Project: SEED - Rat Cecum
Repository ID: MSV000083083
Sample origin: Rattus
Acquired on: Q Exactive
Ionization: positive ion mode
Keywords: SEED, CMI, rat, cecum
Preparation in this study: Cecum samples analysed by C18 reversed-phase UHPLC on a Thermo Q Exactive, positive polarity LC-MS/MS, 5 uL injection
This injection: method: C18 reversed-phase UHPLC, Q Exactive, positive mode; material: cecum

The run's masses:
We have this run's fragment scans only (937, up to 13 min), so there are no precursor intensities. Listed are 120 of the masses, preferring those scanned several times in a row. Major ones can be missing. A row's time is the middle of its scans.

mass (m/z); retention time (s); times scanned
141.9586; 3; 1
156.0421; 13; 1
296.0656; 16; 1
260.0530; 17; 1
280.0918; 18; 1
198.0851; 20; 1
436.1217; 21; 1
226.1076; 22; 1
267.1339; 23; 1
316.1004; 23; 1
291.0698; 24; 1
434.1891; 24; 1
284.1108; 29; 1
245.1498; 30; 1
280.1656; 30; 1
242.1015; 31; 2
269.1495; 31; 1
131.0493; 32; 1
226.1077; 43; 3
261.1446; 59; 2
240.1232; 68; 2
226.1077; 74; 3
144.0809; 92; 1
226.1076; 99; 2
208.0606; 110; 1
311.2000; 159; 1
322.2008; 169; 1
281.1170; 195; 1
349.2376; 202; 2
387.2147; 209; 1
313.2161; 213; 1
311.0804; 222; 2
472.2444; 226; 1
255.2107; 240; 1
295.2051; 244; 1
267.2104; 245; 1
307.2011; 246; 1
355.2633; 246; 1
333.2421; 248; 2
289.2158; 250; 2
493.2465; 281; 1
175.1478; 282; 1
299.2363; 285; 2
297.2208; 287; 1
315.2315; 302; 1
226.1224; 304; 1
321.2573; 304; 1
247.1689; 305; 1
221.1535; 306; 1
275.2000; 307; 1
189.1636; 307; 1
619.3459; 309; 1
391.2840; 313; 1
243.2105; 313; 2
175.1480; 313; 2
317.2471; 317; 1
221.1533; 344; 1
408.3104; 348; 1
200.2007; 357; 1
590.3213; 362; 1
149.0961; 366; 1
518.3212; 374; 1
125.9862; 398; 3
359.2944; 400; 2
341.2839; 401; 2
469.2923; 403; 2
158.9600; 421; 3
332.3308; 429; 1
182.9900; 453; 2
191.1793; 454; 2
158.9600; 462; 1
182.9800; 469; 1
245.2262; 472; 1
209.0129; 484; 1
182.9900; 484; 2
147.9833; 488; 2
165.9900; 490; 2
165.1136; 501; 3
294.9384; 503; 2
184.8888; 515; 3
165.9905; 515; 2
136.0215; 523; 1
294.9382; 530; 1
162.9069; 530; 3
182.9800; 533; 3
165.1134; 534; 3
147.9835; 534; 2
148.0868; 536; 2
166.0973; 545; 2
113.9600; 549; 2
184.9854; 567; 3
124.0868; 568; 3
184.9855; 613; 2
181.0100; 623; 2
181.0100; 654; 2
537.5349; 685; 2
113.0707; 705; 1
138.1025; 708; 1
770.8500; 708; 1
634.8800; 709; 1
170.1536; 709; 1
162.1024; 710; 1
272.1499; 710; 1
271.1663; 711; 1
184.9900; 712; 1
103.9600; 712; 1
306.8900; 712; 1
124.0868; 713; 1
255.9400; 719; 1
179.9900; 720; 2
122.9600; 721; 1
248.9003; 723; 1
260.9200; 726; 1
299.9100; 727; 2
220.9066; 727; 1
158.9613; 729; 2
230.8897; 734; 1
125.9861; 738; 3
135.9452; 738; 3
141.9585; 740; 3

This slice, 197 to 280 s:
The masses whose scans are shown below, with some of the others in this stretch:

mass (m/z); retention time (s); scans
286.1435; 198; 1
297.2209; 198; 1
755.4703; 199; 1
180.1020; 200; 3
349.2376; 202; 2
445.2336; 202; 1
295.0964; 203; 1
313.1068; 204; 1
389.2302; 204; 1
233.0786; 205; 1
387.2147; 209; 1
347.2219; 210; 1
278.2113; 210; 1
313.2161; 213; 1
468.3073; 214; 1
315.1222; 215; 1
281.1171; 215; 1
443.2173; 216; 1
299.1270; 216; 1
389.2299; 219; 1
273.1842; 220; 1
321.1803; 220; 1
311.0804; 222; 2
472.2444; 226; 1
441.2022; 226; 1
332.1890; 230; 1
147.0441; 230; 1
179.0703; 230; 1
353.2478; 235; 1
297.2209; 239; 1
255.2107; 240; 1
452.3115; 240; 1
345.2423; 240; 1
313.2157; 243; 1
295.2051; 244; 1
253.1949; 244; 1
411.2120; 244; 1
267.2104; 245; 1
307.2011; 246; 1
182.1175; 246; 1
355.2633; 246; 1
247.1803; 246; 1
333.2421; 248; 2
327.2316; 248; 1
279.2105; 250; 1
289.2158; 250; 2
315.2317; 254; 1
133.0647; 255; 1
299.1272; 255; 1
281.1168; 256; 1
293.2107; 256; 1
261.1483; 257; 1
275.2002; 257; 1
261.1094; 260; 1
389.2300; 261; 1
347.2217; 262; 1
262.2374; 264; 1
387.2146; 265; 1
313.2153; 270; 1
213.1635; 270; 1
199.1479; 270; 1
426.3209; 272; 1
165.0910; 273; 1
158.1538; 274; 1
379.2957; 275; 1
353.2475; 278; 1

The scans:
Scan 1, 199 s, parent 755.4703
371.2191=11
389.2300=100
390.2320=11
Composition C42H68NaO10+; not identified further. Likely class: Fatty Acyls.
Peaks:
  371.2191: C21H32NaO4+
  389.2300: C21H34NaO5+

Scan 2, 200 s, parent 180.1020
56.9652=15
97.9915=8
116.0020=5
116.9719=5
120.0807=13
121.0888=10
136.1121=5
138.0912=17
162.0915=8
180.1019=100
Composition C10H14NO2+; not identified further.
Peaks:
  120.0807: C8H10N+ (loss of C2H4O2)
  121.0888: C8H11N+•
  136.1121: C9H14N+ (loss of CO2)
  138.0912: C8H12NO+ (loss of C2H2O)
  162.0915: C10H12NO+ (loss of H2O)
  180.1019: precursor

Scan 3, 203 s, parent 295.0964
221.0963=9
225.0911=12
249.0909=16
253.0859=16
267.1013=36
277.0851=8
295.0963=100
Composition C18H15O4+; not identified further.
Peaks:
  221.0963: C16H13O+ (loss of C2H2O3)
  225.0911: C15H13O2+ (loss of C3H2O2)
  249.0909: C17H13O2+ (loss of CH2O2)
  253.0859: C16H13O3+ (loss of C2H2O)
  267.1013: C17H15O3+ (loss of CO)
  277.0851: C18H13O3+ (loss of H2O)
  295.0963: precursor

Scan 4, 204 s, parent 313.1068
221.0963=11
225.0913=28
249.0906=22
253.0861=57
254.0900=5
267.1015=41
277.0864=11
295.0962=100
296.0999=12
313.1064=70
C18H17O5+; most likely C18H16O5 as [M+H]+. No structure assigned.
Peaks:
  221.0963: C16H13O+ (loss of C2H4O4)
  225.0913: C15H13O2+ (loss of C3H4O3)
  249.0906: C17H13O2+ (loss of CH2O2 + H2O)
  253.0861: C16H13O3+ (loss of C2H4O2)
  267.1015: C17H15O3+ (loss of CH2O2)
  277.0864: C18H13O3+ (loss of 2 H2O)
  295.0962: C18H15O4+ (loss of H2O)
  313.1064: precursor

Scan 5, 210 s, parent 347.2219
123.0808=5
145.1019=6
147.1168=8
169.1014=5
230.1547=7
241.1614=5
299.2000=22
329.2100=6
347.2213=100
C21H31O4+; most likely C21H30O4 as [M+H]+. No structure assigned. Likely class: Steroids and steroid derivatives.
Peaks:
  123.0808: C8H11O+
  145.1019: C11H13+
  147.1168: C11H15+
  169.1014: C13H13+
  299.2000: C20H27O2+ (loss of CH4O2)
  329.2100: C21H29O3+ (loss of H2O)
  347.2213: precursor
Candidates for C21H30O4 [M+H]+, with the chance of each:
  18% Corticosterone, CC12CCC(=O)C=C1CCC1C2C(O)CC2(C)C(C(=O)CO)CCC12
  15% 18-Hydroxy-11-deoxycorticosterone, CC12CCC(=O)C=C1CCC1C2CCC2(CO)C(C(=O)CO)CCC12
  5% 19-Hydroxydeoxycorticosterone, CC12CCC3C(CCC4=CC(=O)CCC43CO)C1CCC2C(=O)CO
  62% other

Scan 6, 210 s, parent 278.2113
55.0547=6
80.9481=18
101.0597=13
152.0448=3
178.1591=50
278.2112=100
Composition C17H28NO2+; not identified further.
Peaks:
  55.0547: C4H7+
  101.0597: C5H9O2+
  178.1591: C12H20N+
  278.2112: precursor

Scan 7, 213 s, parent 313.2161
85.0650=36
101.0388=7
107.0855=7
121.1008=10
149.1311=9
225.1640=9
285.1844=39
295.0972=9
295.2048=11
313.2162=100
Composition C21H29O2+; not identified further. Likely class: Steroids and steroid derivatives.
Peaks:
  85.0650: C5H9O+
  101.0388: C8H5+
  107.0855: C8H11+
  121.1008: C9H13+
  225.1640: C17H21+ (loss of C4H8O2)
  285.1844: C19H25O2+ (loss of C2H4)
  295.2048: C21H27O+ (loss of H2O)
  313.2162: precursor
Candidates for C21H28O2 [M+H]+, with the chance of each:
  35% dydrogesterone, CC(=O)C1CCC2C3C=CC4=CC(=O)CCC4(C)C3CCC12C
  15% CC(=O)C1CCC2C3C(=O)C=C4C=CCCC4(C)C3CCC12C
  12% CC(=O)C1CCC2C3CC=C4C=CCCC4(C)C3C(=O)CC12C
  7% CC(=O)C1CCC2C3CC(=O)C4=CC=CCC4(C)C3CCC12C
  4% CC(=O)C1CCC2C3C=CC4=CCC(=O)CC4(C)C3CCC12C
  27% other

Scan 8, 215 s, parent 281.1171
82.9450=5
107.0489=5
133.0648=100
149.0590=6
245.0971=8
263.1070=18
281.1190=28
Composition C18H17O3+; not identified further. Likely class: Furanoid lignans.
Peaks:
  107.0489: C7H7O+
  133.0648: C9H9O+
  149.0590: C9H9O2+
  263.1070: C18H15O2+ (loss of H2O)
  281.1190: precursor

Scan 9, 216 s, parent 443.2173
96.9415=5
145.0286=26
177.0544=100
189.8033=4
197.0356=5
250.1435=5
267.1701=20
Composition C24H31N2O6+; not identified further. Likely class: Cinnamic acids and derivatives.
Peaks:
  145.0286: C9H5O2+
  177.0544: C10H9O3+
  250.1435: C14H20NO3+
  267.1701: C14H23N2O3+

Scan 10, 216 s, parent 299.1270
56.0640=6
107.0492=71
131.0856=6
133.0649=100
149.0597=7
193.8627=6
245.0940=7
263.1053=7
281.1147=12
Level 2: Enterolactone | C18H18O4 | [M+H]+ | O=C1OCC(Cc2cccc(O)c2)C1Cc1cccc(O)c1 Stereochemistry is not determined. Belongs to Furanoid lignans.
Peaks:
  107.0492: C7H7O+ from *Cc1cccc(O)c1
  133.0649: C9H9O+
  149.0597: C9H9O2+

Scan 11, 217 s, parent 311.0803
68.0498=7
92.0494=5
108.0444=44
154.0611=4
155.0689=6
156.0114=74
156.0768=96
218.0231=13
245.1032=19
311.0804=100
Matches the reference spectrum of Sulfadimethoxine. Formula C12H14N4O4S, ion [M+H]+, structure COc1cc(NS(=O)(=O)c2ccc(N)cc2)nc(OC)n1. The isomer Sulfadoxine (COc1ncnc(NS(=O)(=O)c2ccc(N)cc2)c1OC) fits about as well. (Benzenoids / Benzene and substituted derivatives).
Peaks:
  92.0494: C6H6N+
  108.0444: C6H6NO+
  154.0611: C6H8N3O2+
  156.0114: C6H6NO2S+
  156.0768: C6H10N3O2+
  218.0231: C6H8N3O4S+ (loss of C6H7N)
  245.1032: C12H13N4O2+ (loss of H2O2S)
  311.0804: precursor

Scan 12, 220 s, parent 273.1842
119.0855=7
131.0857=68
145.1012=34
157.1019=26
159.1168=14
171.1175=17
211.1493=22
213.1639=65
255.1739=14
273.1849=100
Composition C18H25O2+; not identified further.
Peaks:
  119.0855: C9H11+
  131.0857: C10H11+
  145.1012: C11H13+
  157.1019: C12H13+
  159.1168: C12H15+
  171.1175: C13H15+
  213.1639: C16H21+ (loss of C2H4O2)
  255.1739: C18H23O+ (loss of H2O)
  273.1849: precursor

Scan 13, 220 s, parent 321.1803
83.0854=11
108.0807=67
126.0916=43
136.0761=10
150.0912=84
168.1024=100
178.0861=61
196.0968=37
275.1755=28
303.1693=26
C17H25N2O4+; most likely C17H24N2O4 as [M+H]+. No structure assigned.
Peaks:
  83.0854: C6H11+
  108.0807: C7H10N+
  126.0916: C7H12NO+
  136.0761: C8H10NO+
  150.0912: C9H12NO+
  168.1024: C9H14NO2+
  178.0861: C10H12NO2+
  196.0968: C10H14NO3+
  275.1755: C16H23N2O2+ (loss of CH2O2)
  303.1693: C17H23N2O3+ (loss of H2O)

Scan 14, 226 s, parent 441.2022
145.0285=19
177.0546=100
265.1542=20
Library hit: Diferuloyl putrescine; C24H28N2O6; [M+H]+; COc1cc(C=CC(=O)NCCCCNC(=O)C=Cc2ccc(O)c(OC)c2)ccc1O. (Benzenoids > Phenols).
Peaks:
  145.0285: C9H5O2+
  177.0546: C10H9O3+ feruloyl acylium
  265.1542: C14H21N2O3+ from *NCCCCNC(=O)C=Cc1ccc(O)c(OC)c1

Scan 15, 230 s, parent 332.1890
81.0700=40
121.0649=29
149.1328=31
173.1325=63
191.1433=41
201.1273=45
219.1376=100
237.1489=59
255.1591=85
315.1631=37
Composition C16H30NO4S+; not identified further.
Peaks:
  81.0700: C6H9+
  121.0649: C8H9O+
  149.1328: C11H17+
  173.1325: C13H17+
  191.1433: C13H19O+
  201.1273: C14H17O+
  219.1376: C14H19O2+
  237.1489: C14H21O3+
  255.1591: C14H23O4+ (loss of C2H7NS)
  315.1631: C16H27O4S+ (loss of NH3)

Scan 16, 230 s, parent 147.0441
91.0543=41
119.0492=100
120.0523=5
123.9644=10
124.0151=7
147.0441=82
Composition C9H7O2+; not identified further. May be an in-source fragment.
Peaks:
  91.0543: C7H7+ (loss of C2O2)
  119.0492: C8H7O+ (loss of CO)
  147.0441: precursor

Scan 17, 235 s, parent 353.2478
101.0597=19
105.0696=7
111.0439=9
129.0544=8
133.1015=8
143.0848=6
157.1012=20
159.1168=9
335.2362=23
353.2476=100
Ion formula probably C24H33O2+.
Peaks:
  101.0597: C5H9O2+
  105.0696: C8H9+
  111.0439: C6H7O2+
  133.1015: C10H13+
  143.0848: C11H11+
  157.1012: C12H13+
  159.1168: C12H15+
  335.2362: C24H31O+ (loss of H2O)
  353.2476: precursor

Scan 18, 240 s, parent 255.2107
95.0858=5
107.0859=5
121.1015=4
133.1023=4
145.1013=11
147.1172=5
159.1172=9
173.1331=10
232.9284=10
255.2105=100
Composition C19H27+; not identified further.
Peaks:
  95.0858: C7H11+
  107.0859: C8H11+
  121.1015: C9H13+
  145.1013: C11H13+
  147.1172: C11H15+
  159.1172: C12H15+ (loss of C7H12)
  173.1331: C13H17+ (loss of C6H10)
  255.2105: precursor
Candidates for C19H30O2 [M+H-2H2O]+, with the chance of each:
  7% CC12C=CCC1C1C(O)CC3CC(O)CCC3(C)C1CC2
  5% CC12C=CC3C(CCC4CC(O)CCC43C)C1CCC2O
  3% Cetadiol, CC12CCC3C(CC=C4CC(O)CCC43C)C1CC(O)C2
  85% other

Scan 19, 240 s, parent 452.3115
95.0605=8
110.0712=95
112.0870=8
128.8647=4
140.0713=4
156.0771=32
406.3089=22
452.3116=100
C24H42N3O5+; most likely C24H41N3O5 as [M+H]+. No structure assigned. Likely class: Carboxylic acids and derivatives.
Peaks:
  95.0605: C5H7N2+
  110.0712: C5H8N3+
  112.0870: C5H10N3+
  140.0713: C7H10NO2+
  156.0771: C6H10N3O2+
  452.3116: precursor
Candidates for C24H41N3O5 [M+H]+, with the chance of each:
  12% O=C(O)CCCCCCCCCCCCCCCCC(=O)NC(Cc1cnc[nH]1)C(=O)O (in silico)
  4% O=C(CCCCCCCC1OC1CCCCCCCCO)NC(Cc1cnc[nH]1)C(=O)O (in silico)
  84% other

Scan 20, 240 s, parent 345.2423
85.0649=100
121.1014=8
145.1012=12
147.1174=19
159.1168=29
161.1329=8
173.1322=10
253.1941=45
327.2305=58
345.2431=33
Composition C22H33O3+; not identified further. Likely class: Steroids and steroid derivatives.
Peaks:
  85.0649: C5H9O+
  121.1014: C9H13+
  145.1012: C11H13+
  147.1174: C11H15+
  159.1168: C12H15+
  161.1329: C12H17+
  173.1322: C13H17+
  253.1941: C19H25+ (loss of C3H8O3)
  327.2305: C22H31O2+ (loss of H2O)
  345.2431: precursor

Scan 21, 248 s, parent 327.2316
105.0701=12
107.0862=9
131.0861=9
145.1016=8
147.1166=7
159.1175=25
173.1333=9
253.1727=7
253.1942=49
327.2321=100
Composition C22H31O2+; not identified further.
Peaks:
  105.0701: C8H9+
  107.0862: C8H11+
  131.0861: C10H11+
  145.1016: C11H13+
  147.1166: C11H15+
  159.1175: C12H15+
  173.1333: C13H17+
  253.1942: C19H25+ (loss of C3H6O2)
  327.2321: precursor
Candidates, with the chance of each:
  14% Testosterone propionate, CCC(=O)OC1CCC2C3CCC4=CC(=O)CCC4(C)C3CCC12C as [M+H-H2O]+
  5% CC1CCC2CC13C(=CC2=O)CCC1C2CCC(=O)C2(C)CCC13 as [M+H]+
  81% other

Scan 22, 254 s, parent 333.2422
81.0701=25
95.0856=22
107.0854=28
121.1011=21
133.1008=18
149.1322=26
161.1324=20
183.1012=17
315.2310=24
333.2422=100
Composition C21H33O3+; not identified further.
Peaks:
  81.0701: C6H9+
  95.0856: C7H11+
  107.0854: C8H11+
  121.1011: C9H13+
  133.1008: C10H13+
  149.1322: C11H17+
  161.1324: C12H17+
  183.1012: C10H15O3+
  315.2310: C21H31O2+ (loss of H2O)
  333.2422: precursor

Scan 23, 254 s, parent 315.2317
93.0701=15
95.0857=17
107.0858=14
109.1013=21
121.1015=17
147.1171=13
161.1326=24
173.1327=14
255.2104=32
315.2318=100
Composition C21H31O2+; not identified further.
Peaks:
  93.0701: C7H9+
  95.0857: C7H11+
  107.0858: C8H11+
  109.1013: C8H13+
  121.1015: C9H13+
  147.1171: C11H15+
  161.1326: C12H17+
  173.1327: C13H17+
  255.2104: C19H27+ (loss of C2H4O2)
  315.2318: precursor

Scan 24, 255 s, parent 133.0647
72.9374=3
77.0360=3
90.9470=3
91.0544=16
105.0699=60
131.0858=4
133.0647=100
Composition C9H9O+; not identified further.
Peaks:
  91.0544: C7H7+ (loss of C2H2O)
  105.0699: C8H9+ (loss of CO)
  133.0647: precursor

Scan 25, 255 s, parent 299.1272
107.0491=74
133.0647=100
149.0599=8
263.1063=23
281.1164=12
Level 2: Enterolactone | C18H18O4 | [M+H]+ | O=C1OCC(Cc2cccc(O)c2)C1Cc1cccc(O)c1 Stereochemistry is not determined. Class: Lignans, neolignans and related compounds / Furanoid lignans.
Peaks:
  107.0491: C7H7O+ from *Cc1cccc(O)c1
  133.0647: C9H9O+
  149.0599: C9H9O2+
  263.1063: C18H15O2+ (loss of 2 H2O)
  281.1164: C18H17O3+ (loss of H2O)

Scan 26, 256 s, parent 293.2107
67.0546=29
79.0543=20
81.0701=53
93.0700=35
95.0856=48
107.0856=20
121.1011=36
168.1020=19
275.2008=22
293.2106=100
Composition C18H29O3+; not identified further. Likely class: Fatty Acyls.
Peaks:
  67.0546: C5H7+
  79.0543: C6H7+
  81.0701: C6H9+
  93.0700: C7H9+
  95.0856: C7H11+
  107.0856: C8H11+
  121.1011: C9H13+
  275.2008: C18H27O2+ (loss of H2O)
  293.2106: precursor

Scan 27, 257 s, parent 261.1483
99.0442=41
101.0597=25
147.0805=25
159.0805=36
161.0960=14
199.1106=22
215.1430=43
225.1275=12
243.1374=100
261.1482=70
Composition C16H21O3+; not identified further.
Peaks:
  99.0442: C5H7O2+
  101.0597: C5H9O2+
  147.0805: C10H11O+
  159.0805: C11H11O+
  161.0960: C11H13O+
  215.1430: C15H19O+ (loss of CH2O2)
  225.1275: C16H17O+ (loss of 2 H2O)
  243.1374: C16H19O2+ (loss of H2O)
  261.1482: precursor

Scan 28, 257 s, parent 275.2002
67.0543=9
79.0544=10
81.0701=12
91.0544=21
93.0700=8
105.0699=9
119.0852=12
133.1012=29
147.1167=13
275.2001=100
Composition C18H27O2+; not identified further. Likely class: Fatty Acyls.
Peaks:
  67.0543: C5H7+
  79.0544: C6H7+
  81.0701: C6H9+
  91.0544: C7H7+
  93.0700: C7H9+
  105.0699: C8H9+
  119.0852: C9H11+
  133.1012: C10H13+
  147.1167: C11H15+
  275.2001: precursor

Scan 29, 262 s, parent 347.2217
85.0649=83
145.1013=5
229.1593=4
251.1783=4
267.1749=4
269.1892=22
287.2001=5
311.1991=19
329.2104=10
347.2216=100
C21H31O4+; most likely C21H30O4 as [M+H]+. No structure assigned. Likely class: Steroids and steroid derivatives.
Peaks:
  85.0649: C5H9O+
  145.1013: C11H13+
  229.1593: C16H21O+
  267.1749: C19H23O+
  269.1892: C19H25O+ (loss of C2H6O3)
  287.2001: C19H27O2+ (loss of C2H4O2)
  329.2104: C21H29O3+ (loss of H2O)
  347.2216: precursor
Candidates for C21H30O4 [M+H]+, with the chance of each:
  11% CC(=O)C1CCC2C3=CC(=O)C4CC(O)CCC4(C)C3C(O)CC12C
  6% CC(=O)C1CCC2C3=CC(=O)C4CC(O)C(O)CC4(C)C3CCC12C
  5% CC(=O)C1CCC2C3C(=O)C=C4CC(O)CCC4(C)C3C(O)CC12C
  4% CC(=O)C1CCC2C3CC(O)C4=CC(=O)CC(O)C4(C)C3CCC12C
  74% other

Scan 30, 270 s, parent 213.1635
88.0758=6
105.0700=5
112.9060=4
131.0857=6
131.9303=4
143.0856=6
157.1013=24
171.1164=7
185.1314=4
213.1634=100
Composition C16H21+; not identified further.
Peaks:
  105.0700: C8H9+
  131.0857: C10H11+ (loss of C6H10)
  143.0856: C11H11+ (loss of C5H10)
  157.1013: C12H13+ (loss of C4H8)
  171.1164: C13H15+ (loss of C3H6)
  213.1634: precursor
Candidates for C16H22O [M+H-H2O]+, with the chance of each:
  13% 1,4a-dimethyl-2,3,4,9,10,10a-hexahydrophenanthren-1-ol, CC1(O)CCCC2(C)c3ccccc3CCC12
  7% 1,1,4a-trimethyl-3,4,9,9a-tetrahydro-2H-fluoren-9-ol, CC1(C)CCCC2(C)c3ccccc3C(O)C12
  5% 2,4a-dimethyl-1,3,4,9,10,10a-hexahydrophenanthren-2-ol, CC1(O)CCC2(C)c3ccccc3CCC2C1
  75% other

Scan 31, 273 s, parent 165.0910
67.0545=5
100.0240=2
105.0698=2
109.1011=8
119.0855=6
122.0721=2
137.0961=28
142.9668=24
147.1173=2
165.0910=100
Composition C10H13O2+; not identified further. Likely class: Organooxygen compounds. May be an in-source fragment.
Peaks:
  67.0545: C5H7+ (loss of C5H6O2)
  105.0698: C8H9+ (loss of C2H4O2)
  109.1011: C8H13+ (loss of C2O2)
  119.0855: C9H11+ (loss of CH2O2)
  137.0961: C9H13O+ (loss of CO)
  165.0910: precursor

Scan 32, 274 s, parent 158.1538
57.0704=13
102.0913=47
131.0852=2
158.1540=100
C9H20NO+; most likely C9H19NO as [M+H]+. No structure assigned.
Peaks:
  57.0704: C4H9+
  102.0913: C5H12NO+ (loss of C4H8)
  158.1540: precursor

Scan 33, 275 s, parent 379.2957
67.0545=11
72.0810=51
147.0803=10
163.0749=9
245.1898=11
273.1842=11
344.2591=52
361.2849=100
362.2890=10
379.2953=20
C22H39N2O3+; most likely C22H38N2O3 as [M+H]+. No structure assigned.
Peaks:
  67.0545: C5H7+
  72.0810: C4H10N+
  147.0803: C10H11O+
  163.0749: C10H11O2+
  245.1898: C17H25O+
  344.2591: C22H34NO2+ (loss of H2O + NH3)
  361.2849: C22H37N2O2+ (loss of H2O)
  379.2953: precursor

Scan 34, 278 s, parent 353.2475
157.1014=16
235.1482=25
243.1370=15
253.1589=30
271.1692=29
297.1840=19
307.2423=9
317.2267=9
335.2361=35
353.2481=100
Composition C24H33O2+; not identified further. Likely class: Steroids and steroid derivatives.
Peaks:
  157.1014: C12H13+
  235.1482: C18H19+
  243.1370: C16H19O2+
  253.1589: C18H21O+
  271.1692: C18H23O2+ (loss of C6H10)
  297.1840: C20H25O2+ (loss of C4H8)
  307.2423: C23H31+ (loss of CH2O2)
  317.2267: C24H29+ (loss of 2 H2O)
  335.2361: C24H31O+ (loss of H2O)
  353.2481: precursor

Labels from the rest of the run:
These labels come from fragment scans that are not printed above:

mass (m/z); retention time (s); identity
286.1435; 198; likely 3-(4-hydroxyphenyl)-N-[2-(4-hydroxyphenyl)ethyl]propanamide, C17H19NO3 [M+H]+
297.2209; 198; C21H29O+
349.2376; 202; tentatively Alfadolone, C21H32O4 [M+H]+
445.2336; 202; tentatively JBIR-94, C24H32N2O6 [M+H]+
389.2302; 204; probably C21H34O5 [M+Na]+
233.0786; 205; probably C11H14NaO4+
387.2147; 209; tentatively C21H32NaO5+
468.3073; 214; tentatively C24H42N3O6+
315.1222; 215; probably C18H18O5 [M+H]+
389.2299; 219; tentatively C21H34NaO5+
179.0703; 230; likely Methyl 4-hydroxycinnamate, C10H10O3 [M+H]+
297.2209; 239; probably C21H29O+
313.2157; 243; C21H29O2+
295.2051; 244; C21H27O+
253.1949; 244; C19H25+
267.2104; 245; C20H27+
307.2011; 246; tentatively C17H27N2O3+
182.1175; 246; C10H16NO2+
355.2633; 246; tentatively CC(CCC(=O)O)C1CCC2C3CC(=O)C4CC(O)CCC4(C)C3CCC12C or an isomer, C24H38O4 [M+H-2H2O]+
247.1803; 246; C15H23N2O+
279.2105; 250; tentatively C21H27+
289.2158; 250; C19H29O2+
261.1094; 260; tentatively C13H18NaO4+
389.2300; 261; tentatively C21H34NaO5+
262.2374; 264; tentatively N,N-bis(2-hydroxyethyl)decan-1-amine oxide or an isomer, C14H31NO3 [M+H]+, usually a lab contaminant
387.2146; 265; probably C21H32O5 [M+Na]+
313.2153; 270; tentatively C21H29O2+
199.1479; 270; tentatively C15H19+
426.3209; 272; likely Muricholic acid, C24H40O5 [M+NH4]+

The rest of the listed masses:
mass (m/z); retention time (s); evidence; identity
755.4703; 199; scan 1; C42H68NaO10+
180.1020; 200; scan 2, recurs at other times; C10H14NO2+ (perhaps background, or a peak's tail)
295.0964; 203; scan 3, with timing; probably [M+H-H2O]+ of the molecule that gives 313.1068 (C18H16O5)
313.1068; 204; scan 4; probably C18H16O5 [M+H]+
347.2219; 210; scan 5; probably C21H30O4 [M+H]+
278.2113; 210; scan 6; C17H28NO2+
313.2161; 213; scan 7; C21H29O2+
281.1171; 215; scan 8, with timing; probably [M+H-H2O]+ of the molecule that gives 299.1270 (putatively Enterolactone)
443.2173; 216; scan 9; C24H31N2O6+
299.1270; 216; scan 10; putatively Enterolactone, C18H18O4 [M+H]+
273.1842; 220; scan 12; C18H25O2+
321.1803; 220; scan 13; probably C17H24N2O4 [M+H]+
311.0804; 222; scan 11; putatively Sulfadimethoxine or an isomer, C12H14N4O4S [M+H]+, often an added standard
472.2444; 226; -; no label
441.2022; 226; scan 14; putatively Diferuloyl putrescine, C24H28N2O6 [M+H]+
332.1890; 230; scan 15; C16H30NO4S+
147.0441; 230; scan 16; C9H7O2+
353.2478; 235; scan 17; tentatively C24H33O2+
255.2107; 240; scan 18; C19H27+
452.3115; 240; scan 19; probably C24H41N3O5 [M+H]+
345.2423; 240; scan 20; C22H33O3+
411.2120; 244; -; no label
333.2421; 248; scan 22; C21H33O3+
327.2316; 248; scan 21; C22H31O2+
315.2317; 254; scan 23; C21H31O2+
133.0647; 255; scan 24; C9H9O+
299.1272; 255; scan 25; putatively Enterolactone, C18H18O4 [M+H]+
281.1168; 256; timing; probably [M+H-H2O]+ of the molecule that gives 299.1272 (putatively Enterolactone)
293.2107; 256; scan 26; C18H29O3+
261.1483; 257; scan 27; C16H21O3+
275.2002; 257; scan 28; C18H27O2+
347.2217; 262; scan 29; probably C21H30O4 [M+H]+
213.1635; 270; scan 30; C16H21+
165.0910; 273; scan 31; C10H13O2+
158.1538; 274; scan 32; probably C9H19NO [M+H]+
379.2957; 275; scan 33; probably C22H38N2O3 [M+H]+
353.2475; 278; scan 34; C24H33O2+

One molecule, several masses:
- At 204 s, 2 masses probably come from one molecule, C18H16O5: 313.1068 [M+H]+ and 295.0964 [M+H-H2O]+.
- At 216 s, 2 masses probably come from one molecule, putatively Enterolactone (C18H18O4): 299.1270 [M+H]+ and 281.1171 [M+H-H2O]+.
- At 255 s, 2 masses probably come from one molecule, putatively Enterolactone (C18H18O4): 299.1272 [M+H]+ and 281.1168 [M+H-H2O]+.